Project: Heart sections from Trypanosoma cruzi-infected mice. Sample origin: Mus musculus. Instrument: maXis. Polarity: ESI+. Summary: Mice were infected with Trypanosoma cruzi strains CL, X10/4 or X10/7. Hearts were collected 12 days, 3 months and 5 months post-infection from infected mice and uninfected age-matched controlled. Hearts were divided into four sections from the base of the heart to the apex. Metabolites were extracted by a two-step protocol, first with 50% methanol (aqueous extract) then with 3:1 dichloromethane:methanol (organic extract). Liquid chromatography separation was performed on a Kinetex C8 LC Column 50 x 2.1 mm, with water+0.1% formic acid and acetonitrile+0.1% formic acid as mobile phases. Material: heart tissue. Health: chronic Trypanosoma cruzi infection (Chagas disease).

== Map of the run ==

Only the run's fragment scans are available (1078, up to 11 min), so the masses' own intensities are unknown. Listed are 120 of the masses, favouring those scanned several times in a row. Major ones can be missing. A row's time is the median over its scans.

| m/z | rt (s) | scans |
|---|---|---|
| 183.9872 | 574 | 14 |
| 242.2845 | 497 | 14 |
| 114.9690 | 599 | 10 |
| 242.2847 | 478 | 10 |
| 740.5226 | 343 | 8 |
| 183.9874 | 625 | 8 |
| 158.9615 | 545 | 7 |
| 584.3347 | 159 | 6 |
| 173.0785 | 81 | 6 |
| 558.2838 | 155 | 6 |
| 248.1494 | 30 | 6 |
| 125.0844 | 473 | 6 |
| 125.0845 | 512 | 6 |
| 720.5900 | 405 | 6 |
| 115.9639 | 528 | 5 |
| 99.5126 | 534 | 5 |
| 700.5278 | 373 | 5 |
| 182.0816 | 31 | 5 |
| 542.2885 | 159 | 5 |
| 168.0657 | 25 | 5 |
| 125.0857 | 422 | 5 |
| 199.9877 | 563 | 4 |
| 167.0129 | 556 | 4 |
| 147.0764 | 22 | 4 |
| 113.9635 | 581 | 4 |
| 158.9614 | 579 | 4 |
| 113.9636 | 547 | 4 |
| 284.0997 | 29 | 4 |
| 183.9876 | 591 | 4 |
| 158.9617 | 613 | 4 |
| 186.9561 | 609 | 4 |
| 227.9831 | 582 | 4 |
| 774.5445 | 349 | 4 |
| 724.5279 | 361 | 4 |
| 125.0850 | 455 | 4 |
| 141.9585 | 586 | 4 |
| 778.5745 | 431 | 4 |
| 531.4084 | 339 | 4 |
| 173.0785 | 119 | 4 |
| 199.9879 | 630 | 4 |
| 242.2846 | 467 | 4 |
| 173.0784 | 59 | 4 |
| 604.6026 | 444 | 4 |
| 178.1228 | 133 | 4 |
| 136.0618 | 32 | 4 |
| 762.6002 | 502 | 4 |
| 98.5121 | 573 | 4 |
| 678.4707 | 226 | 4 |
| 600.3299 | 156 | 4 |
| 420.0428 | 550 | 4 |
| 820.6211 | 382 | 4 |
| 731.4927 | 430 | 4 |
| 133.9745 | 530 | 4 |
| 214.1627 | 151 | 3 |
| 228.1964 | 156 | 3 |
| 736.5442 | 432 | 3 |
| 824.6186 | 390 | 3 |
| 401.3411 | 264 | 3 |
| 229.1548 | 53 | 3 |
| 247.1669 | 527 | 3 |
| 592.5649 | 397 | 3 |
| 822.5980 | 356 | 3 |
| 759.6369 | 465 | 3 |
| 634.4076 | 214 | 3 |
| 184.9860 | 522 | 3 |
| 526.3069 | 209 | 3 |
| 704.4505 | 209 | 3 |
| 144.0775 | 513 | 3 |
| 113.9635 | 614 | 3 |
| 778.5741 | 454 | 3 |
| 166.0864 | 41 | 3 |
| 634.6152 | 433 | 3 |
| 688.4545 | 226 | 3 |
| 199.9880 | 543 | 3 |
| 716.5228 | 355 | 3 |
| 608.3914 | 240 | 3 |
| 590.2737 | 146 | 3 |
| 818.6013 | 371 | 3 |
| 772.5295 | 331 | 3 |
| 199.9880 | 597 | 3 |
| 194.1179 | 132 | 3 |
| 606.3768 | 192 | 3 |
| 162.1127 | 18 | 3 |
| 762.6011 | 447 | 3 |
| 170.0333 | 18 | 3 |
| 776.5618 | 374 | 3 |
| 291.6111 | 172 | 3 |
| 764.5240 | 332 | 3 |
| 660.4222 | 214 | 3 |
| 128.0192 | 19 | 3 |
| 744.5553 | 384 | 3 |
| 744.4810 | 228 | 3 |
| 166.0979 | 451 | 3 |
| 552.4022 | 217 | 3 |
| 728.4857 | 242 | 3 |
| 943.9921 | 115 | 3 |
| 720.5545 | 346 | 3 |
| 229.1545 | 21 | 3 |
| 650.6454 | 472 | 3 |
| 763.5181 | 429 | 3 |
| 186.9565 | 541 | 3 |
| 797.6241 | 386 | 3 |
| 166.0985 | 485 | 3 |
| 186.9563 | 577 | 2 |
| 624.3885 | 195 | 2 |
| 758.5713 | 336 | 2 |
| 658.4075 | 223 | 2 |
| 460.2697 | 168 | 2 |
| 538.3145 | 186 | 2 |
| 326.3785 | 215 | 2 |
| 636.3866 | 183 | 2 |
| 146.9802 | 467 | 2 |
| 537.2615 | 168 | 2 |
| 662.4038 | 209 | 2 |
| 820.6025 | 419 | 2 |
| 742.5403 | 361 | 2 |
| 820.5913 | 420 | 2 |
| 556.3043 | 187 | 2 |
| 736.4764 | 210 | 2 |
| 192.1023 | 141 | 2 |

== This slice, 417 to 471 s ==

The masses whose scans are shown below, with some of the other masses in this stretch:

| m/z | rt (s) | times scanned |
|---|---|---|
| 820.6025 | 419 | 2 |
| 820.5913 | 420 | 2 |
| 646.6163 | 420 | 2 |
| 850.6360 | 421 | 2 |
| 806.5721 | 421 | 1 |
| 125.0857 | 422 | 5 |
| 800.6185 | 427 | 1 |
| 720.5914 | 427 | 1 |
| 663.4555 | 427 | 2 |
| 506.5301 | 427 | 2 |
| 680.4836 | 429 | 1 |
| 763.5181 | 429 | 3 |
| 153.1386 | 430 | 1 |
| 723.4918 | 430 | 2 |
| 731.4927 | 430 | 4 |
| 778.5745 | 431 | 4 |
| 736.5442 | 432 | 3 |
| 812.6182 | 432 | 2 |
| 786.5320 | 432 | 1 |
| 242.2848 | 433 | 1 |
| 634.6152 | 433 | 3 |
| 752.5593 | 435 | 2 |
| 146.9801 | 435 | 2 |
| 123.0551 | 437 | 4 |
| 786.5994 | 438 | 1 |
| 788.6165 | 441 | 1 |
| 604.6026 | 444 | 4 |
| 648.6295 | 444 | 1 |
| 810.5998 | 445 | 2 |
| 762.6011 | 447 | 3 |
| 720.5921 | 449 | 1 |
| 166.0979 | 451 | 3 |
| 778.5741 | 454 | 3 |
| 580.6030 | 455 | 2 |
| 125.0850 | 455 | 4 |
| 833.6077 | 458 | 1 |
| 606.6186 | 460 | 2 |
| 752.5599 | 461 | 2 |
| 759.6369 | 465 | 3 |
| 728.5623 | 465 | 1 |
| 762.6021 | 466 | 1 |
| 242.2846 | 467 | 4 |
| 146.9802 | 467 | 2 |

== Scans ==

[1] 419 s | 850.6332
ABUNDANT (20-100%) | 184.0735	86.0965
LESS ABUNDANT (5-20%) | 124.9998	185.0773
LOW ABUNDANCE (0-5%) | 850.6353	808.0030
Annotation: The ion is C49H89NO8P+. Class: Glycerophospholipids.
Peaks: 86.0965 C5H12N+ | 850.6353 C49H89NO8P+ precursor

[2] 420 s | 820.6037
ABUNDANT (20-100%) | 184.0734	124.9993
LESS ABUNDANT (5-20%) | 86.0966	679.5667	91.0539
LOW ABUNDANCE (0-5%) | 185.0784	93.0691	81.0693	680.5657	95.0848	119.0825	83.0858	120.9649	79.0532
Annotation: Small ions: 91.0539 C7H7+, 86.0966 C5H12N+. No confident formula. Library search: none.

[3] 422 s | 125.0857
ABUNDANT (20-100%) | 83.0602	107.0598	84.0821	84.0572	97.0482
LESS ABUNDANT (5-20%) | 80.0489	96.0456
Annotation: Small ions: 96.0456 C5H6NO+. No confident formula. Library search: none.

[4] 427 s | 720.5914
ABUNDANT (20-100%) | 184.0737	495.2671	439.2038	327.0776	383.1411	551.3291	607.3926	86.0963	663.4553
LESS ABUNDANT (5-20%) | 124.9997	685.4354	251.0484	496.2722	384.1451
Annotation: [M+H]+ of PC O-32:0, C40H82NO7P (rule-based lipid annotation).
Peaks: 86.0963 C5H12N+

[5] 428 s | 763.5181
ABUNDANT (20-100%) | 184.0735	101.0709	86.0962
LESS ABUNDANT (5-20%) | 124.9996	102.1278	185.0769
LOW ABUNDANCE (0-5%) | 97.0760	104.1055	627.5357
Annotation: Small ions: 102.1278 C6H16N+, 101.0709 C4H9N2O+, 86.0962 C5H12N+. No confident formula. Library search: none.

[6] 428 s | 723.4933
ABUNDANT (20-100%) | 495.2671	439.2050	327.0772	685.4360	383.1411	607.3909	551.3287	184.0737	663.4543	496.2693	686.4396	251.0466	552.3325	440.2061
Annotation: No confident formula. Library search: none.

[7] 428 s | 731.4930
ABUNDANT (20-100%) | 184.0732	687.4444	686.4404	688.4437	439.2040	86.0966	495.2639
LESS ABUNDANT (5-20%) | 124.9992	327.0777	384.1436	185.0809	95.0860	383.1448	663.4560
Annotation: Small ions: 95.0860 C7H11+, 86.0966 C5H12N+. No confident formula. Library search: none.

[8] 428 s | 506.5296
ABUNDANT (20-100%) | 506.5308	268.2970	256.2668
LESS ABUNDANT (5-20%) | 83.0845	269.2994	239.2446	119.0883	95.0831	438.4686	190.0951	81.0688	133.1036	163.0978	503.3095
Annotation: Tentative composition C34H68NO+. Much of the strong signal is not assigned to this ion.

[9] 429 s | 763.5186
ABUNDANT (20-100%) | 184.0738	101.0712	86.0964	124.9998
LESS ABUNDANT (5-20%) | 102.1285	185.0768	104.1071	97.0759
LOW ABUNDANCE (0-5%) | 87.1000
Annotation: Small ions: 104.1071 C5H14NO+, 102.1285 C6H16N+, 101.0712 C4H9N2O+, 97.0759 C5H9N2+, 86.0964 C5H12N+. No confident formula. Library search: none.

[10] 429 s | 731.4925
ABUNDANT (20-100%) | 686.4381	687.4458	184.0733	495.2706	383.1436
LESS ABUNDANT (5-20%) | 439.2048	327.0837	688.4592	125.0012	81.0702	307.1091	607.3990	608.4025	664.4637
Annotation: Neutral losses: C2H7N to 686.4381. Small ions: 81.0702 C6H9+. No confident formula. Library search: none.

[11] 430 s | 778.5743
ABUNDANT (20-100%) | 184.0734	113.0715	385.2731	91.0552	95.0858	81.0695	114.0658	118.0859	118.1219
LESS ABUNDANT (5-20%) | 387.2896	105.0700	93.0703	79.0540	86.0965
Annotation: Tentative composition C45H81NO7P+. Class: Glycerophospholipids.
Peaks: 79.0540 C6H7+ | 81.0695 C6H9+ | 86.0965 C5H12N+ | 91.0552 C7H7+ | 93.0703 C7H9+ | 95.0858 C7H11+ | 105.0700 C8H9+ | 118.0859 C5H12NO2+ | 118.1219 C6H16NO+ | 387.2896 C25H39O3+

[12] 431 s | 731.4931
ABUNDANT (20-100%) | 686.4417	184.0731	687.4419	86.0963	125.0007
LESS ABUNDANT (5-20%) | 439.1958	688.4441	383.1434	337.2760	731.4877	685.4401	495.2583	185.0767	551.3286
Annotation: Small ions: 86.0963 C5H12N+. No confident formula. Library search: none.

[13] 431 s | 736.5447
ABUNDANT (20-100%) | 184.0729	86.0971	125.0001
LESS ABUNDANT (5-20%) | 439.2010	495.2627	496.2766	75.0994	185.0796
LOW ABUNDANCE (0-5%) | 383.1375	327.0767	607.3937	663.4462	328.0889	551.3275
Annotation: A weak lead: PC 31:0;O, C39H78NO9P, [M+H]+.
Peaks: 86.0971 C5H12N+

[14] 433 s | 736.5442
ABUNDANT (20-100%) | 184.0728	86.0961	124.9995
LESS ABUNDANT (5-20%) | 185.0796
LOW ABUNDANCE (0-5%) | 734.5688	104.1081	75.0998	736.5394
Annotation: A weak lead: PC 31:0;O, C39H78NO9P, [M+H]+.
Peaks: 86.0961 C5H12N+ | 104.1081 C5H14NO+ | 736.5394 C39H79NO9P+ precursor

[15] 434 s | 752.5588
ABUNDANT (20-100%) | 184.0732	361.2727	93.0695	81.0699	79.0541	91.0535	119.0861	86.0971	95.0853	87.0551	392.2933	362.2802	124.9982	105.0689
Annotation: The ion is C43H79NO7P+.
Peaks: 79.0541 C6H7+ | 81.0699 C6H9+ | 86.0971 C5H12N+ | 91.0535 C7H7+ | 93.0695 C7H9+ | 95.0853 C7H11+ | 105.0689 C8H9+ | 119.0861 C9H11+ | 361.2727 C23H37O3+ | 362.2802 C19H41NO3P+

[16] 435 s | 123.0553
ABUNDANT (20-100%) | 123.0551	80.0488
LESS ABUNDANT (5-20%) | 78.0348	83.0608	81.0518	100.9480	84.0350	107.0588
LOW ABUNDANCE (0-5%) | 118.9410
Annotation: Likely Nicotinamide, NC(=O)c1cccnc1 (C6H6N2O, [M+H]+). Class: Pyridines and derivatives.
Peaks: 78.0348 C5H4N+ loss of CH3NO | 80.0488 C5H6N+ loss of HNCO | 123.0551 C6H7N2O+ precursor
Possible structures for C6H6N2O [M+H]+ (probability): Nicotinamide, NC(=O)c1cccnc1, p=0.85 | something else, p=0.15

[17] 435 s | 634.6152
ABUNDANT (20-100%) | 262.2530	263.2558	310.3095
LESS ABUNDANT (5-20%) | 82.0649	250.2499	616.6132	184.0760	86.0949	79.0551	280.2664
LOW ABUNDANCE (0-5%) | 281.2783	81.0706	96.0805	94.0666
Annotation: A weak lead: Cer 41:2;O2, C41H79NO3, [M+H]+.
Peaks: 79.0551 C6H7+ | 81.0706 C6H9+ | 82.0649 C5H8N+ | 96.0805 C6H10N+ | 262.2530 C18H32N+ | 310.3095 C20H40NO+

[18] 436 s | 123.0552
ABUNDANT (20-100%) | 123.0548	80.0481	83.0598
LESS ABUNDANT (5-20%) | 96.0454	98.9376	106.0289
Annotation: Likely Nicotinamide, NC(=O)c1cccnc1 (C6H6N2O, [M+H]+). Class: Pyridines and derivatives.
Peaks: 80.0481 C5H6N+ loss of HNCO | 96.0454 C5H6NO+ loss of HCN | 106.0289 C6H4NO+ loss of NH3 | 123.0548 C6H7N2O+ precursor
Possible structures for C6H6N2O [M+H]+ (probability): Nicotinamide, NC(=O)c1cccnc1, p=0.88 | Isonicotinamide, NC(=O)c1ccncc1, p=0.06 | something else, p=0.06

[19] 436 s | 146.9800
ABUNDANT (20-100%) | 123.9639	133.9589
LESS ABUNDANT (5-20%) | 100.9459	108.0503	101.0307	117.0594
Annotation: Reads as inorganic or metal-containing ion. A better scan would help confirm this.

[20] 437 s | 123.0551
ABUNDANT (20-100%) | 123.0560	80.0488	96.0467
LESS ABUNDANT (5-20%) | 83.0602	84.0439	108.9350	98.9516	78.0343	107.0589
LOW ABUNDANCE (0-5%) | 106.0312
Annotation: Likely Nicotinamide, NC(=O)c1cccnc1 (C6H6N2O, [M+H]+). Class: Pyridines and derivatives.
Peaks: 78.0343 C5H4N+ loss of CH3NO | 80.0488 C5H6N+ loss of HNCO | 84.0439 C4H6NO+ loss of C2HN | 123.0560 C6H7N2O+ precursor
Possible structures for C6H6N2O [M+H]+ (probability): Nicotinamide, NC(=O)c1cccnc1, p=0.86 | something else, p=0.14

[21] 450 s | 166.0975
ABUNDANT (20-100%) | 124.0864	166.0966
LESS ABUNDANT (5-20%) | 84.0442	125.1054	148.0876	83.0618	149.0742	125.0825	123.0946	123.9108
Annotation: Ion C8H12N3O+, likely [M+H]+ of C8H11N3O; structure open. A better scan would help confirm this.
Peaks: 84.0442 C4H6NO+ loss of C4H6N2 | 124.0864 C6H10N3+ loss of C2H2O | 148.0876 C8H10N3+ loss of H2O | 166.0966 C8H12N3O+ precursor

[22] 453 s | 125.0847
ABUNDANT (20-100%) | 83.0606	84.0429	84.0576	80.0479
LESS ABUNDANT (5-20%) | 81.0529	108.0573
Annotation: Neutral losses: NH3 to 108.0573. No confident formula. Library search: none.

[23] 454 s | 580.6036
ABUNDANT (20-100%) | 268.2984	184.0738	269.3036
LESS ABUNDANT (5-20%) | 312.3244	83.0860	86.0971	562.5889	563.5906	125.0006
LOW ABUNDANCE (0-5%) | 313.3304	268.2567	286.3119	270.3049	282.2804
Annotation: Ion C38H78NO2+, likely [M+H]+ of C38H77NO2; structure open.
Peaks: 83.0860 C6H11+ | 86.0971 C5H12N+ | 268.2984 C18H38N+ | 286.3119 C18H40NO+ | 312.3244 C20H42NO+ | 562.5889 C38H76NO+ loss of H2O
Possible structures for C38H77NO2 [M+H]+ (probability): N-[(2S,3R)-3-hydroxyoctadecan-2-yl]icosanamide, CCCCCCCCCCCCCCCCCCCC(=O)NC(C)C(O)CCCCCCCCCCCCCCC, p=0.08 | N-(1-hydroxyoctadecan-2-yl)icosanamide, CCCCCCCCCCCCCCCCCCCC(=O)NC(CO)CCCCCCCCCCCCCCCC, p=0.05 | something else, p=0.87

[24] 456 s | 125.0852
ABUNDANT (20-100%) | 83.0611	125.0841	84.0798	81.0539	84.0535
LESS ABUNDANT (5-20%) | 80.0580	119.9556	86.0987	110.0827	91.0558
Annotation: No confident formula. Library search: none.

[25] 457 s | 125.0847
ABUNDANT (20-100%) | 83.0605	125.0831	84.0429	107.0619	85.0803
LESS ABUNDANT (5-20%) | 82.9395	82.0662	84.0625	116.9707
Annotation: Small ions: 82.0662 C5H8N+. No confident formula. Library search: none.

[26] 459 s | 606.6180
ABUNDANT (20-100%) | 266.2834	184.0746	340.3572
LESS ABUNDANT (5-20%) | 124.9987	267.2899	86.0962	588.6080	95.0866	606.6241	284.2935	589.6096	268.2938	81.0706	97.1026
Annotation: Precursor ion composition C40H80NO2+; no structure assigned.
Peaks: 81.0706 C6H9+ | 86.0962 C5H12N+ | 95.0866 C7H11+ | 266.2834 C18H36N+ | 284.2935 C18H38NO+ | 340.3572 C22H46NO+ | 588.6080 C40H78NO+ loss of H2O | 606.6241 C40H80NO2+ precursor

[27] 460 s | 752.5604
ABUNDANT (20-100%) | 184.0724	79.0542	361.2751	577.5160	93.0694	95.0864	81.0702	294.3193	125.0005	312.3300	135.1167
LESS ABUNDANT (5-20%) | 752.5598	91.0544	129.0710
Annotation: Tentative composition C43H79NO7P+. Class: Glycerophospholipids.
Peaks: 79.0542 C6H7+ | 81.0702 C6H9+ | 91.0544 C7H7+ | 93.0694 C7H9+ | 95.0864 C7H11+ | 129.0710 C10H9+ | 135.1167 C10H15+ | 361.2751 C23H37O3+ | 577.5160 C37H69O4+ loss of C6H10NO3P | 752.5598 C43H79NO7P+ precursor

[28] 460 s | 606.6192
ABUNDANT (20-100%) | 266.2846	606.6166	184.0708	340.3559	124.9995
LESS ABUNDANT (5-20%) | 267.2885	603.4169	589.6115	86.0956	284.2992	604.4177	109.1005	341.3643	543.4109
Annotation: The ion is C40H80NO2+. A better scan would help confirm this.
Peaks: 86.0956 C5H12N+ | 109.1005 C8H13+ | 266.2846 C18H36N+ | 340.3559 C22H46NO+ | 606.6166 C40H80NO2+ precursor

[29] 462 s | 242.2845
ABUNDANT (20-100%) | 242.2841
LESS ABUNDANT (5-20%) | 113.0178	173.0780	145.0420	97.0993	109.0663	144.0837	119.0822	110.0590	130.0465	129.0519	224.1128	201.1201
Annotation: Tentative composition C16H36N+.

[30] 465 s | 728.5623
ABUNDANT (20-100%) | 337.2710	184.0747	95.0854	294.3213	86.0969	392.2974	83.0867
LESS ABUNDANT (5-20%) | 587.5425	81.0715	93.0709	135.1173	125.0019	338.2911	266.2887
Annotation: Tentative composition C41H79NO7P+. Class: Glycerophospholipids.
Peaks: 83.0867 C6H11+ | 86.0969 C5H12N+ | 93.0709 C7H9+ | 95.0854 C7H11+ | 135.1173 C10H15+ | 337.2710 C21H37O3+ | 587.5425 C39H71O3+ loss of C2H8NO4P

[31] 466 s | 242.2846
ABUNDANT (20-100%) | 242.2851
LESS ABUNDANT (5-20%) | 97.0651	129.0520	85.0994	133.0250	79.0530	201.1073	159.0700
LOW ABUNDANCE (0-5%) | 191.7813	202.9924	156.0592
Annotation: Tentative composition C16H36N+.

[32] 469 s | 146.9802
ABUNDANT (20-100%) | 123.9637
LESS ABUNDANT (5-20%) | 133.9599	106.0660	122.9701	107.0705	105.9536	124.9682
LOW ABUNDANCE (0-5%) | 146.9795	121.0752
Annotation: Reads as inorganic or metal-containing ion.

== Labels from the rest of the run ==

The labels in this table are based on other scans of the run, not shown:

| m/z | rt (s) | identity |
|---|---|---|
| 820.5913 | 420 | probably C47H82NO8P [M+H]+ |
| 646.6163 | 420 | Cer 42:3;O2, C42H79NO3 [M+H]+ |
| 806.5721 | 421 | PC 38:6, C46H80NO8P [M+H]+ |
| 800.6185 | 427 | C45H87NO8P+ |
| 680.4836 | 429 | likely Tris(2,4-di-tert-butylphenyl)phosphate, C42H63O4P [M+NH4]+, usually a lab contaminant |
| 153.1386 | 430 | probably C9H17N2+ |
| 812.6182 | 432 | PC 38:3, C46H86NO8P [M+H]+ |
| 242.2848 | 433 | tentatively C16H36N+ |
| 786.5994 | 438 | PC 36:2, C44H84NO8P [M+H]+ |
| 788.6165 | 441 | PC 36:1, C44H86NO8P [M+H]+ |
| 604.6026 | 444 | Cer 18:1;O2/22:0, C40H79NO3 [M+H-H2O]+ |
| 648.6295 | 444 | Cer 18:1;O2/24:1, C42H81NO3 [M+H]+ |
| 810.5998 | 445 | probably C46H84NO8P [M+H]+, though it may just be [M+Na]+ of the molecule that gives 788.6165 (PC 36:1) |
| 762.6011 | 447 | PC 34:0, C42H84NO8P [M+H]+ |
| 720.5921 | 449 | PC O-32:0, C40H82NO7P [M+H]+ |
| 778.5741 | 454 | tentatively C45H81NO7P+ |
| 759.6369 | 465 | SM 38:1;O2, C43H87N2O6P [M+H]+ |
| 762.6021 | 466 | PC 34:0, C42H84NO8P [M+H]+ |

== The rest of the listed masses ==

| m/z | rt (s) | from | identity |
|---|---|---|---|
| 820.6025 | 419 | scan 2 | no label |
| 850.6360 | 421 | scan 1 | C49H89NO8P+ |
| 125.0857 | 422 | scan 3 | no label |
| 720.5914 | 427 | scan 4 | PC O-32:0, C40H82NO7P [M+H]+ |
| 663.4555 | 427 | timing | probably [M+H]+ of the molecule that gives 680.4836 (likely Tris(2,4-di-tert-butylphenyl)phosphate), usually a lab contaminant |
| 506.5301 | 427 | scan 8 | tentatively C34H68NO+ (the spectrum may be mixed) |
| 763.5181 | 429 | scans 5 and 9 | no label |
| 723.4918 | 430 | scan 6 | no label |
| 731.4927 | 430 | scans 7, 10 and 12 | no label |
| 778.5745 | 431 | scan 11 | tentatively C45H81NO7P+ |
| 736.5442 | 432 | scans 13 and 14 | tentatively PC 31:0;O, C39H78NO9P [M+H]+ |
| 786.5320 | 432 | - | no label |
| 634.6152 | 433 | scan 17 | tentatively Cer 41:2;O2, C41H79NO3 [M+H]+ |
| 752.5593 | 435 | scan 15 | C43H79NO7P+ |
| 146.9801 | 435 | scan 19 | probably an inorganic or metal-containing ion |
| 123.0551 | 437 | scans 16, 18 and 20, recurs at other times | likely Nicotinamide, C6H6N2O [M+H]+ (perhaps background, or a peak's tail) |
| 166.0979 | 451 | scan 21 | probably C8H11N3O [M+H]+ |
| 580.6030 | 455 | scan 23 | probably C38H77NO2 [M+H]+ |
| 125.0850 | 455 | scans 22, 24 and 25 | no label |
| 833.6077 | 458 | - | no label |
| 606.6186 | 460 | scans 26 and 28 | C40H80NO2+ |
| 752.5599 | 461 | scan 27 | tentatively C43H79NO7P+ |
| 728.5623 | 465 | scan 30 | tentatively C41H79NO7P+ |
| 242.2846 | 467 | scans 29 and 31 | tentatively C16H36N+ |
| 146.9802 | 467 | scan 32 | probably an inorganic or metal-containing ion |

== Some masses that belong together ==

- At 429 s, 2 masses probably come from one molecule, likely Tris(2,4-di-tert-butylphenyl)phosphate (C42H63O4P), usually a lab contaminant: 680.4836 [M+NH4]+ and 663.4555 [M+H]+.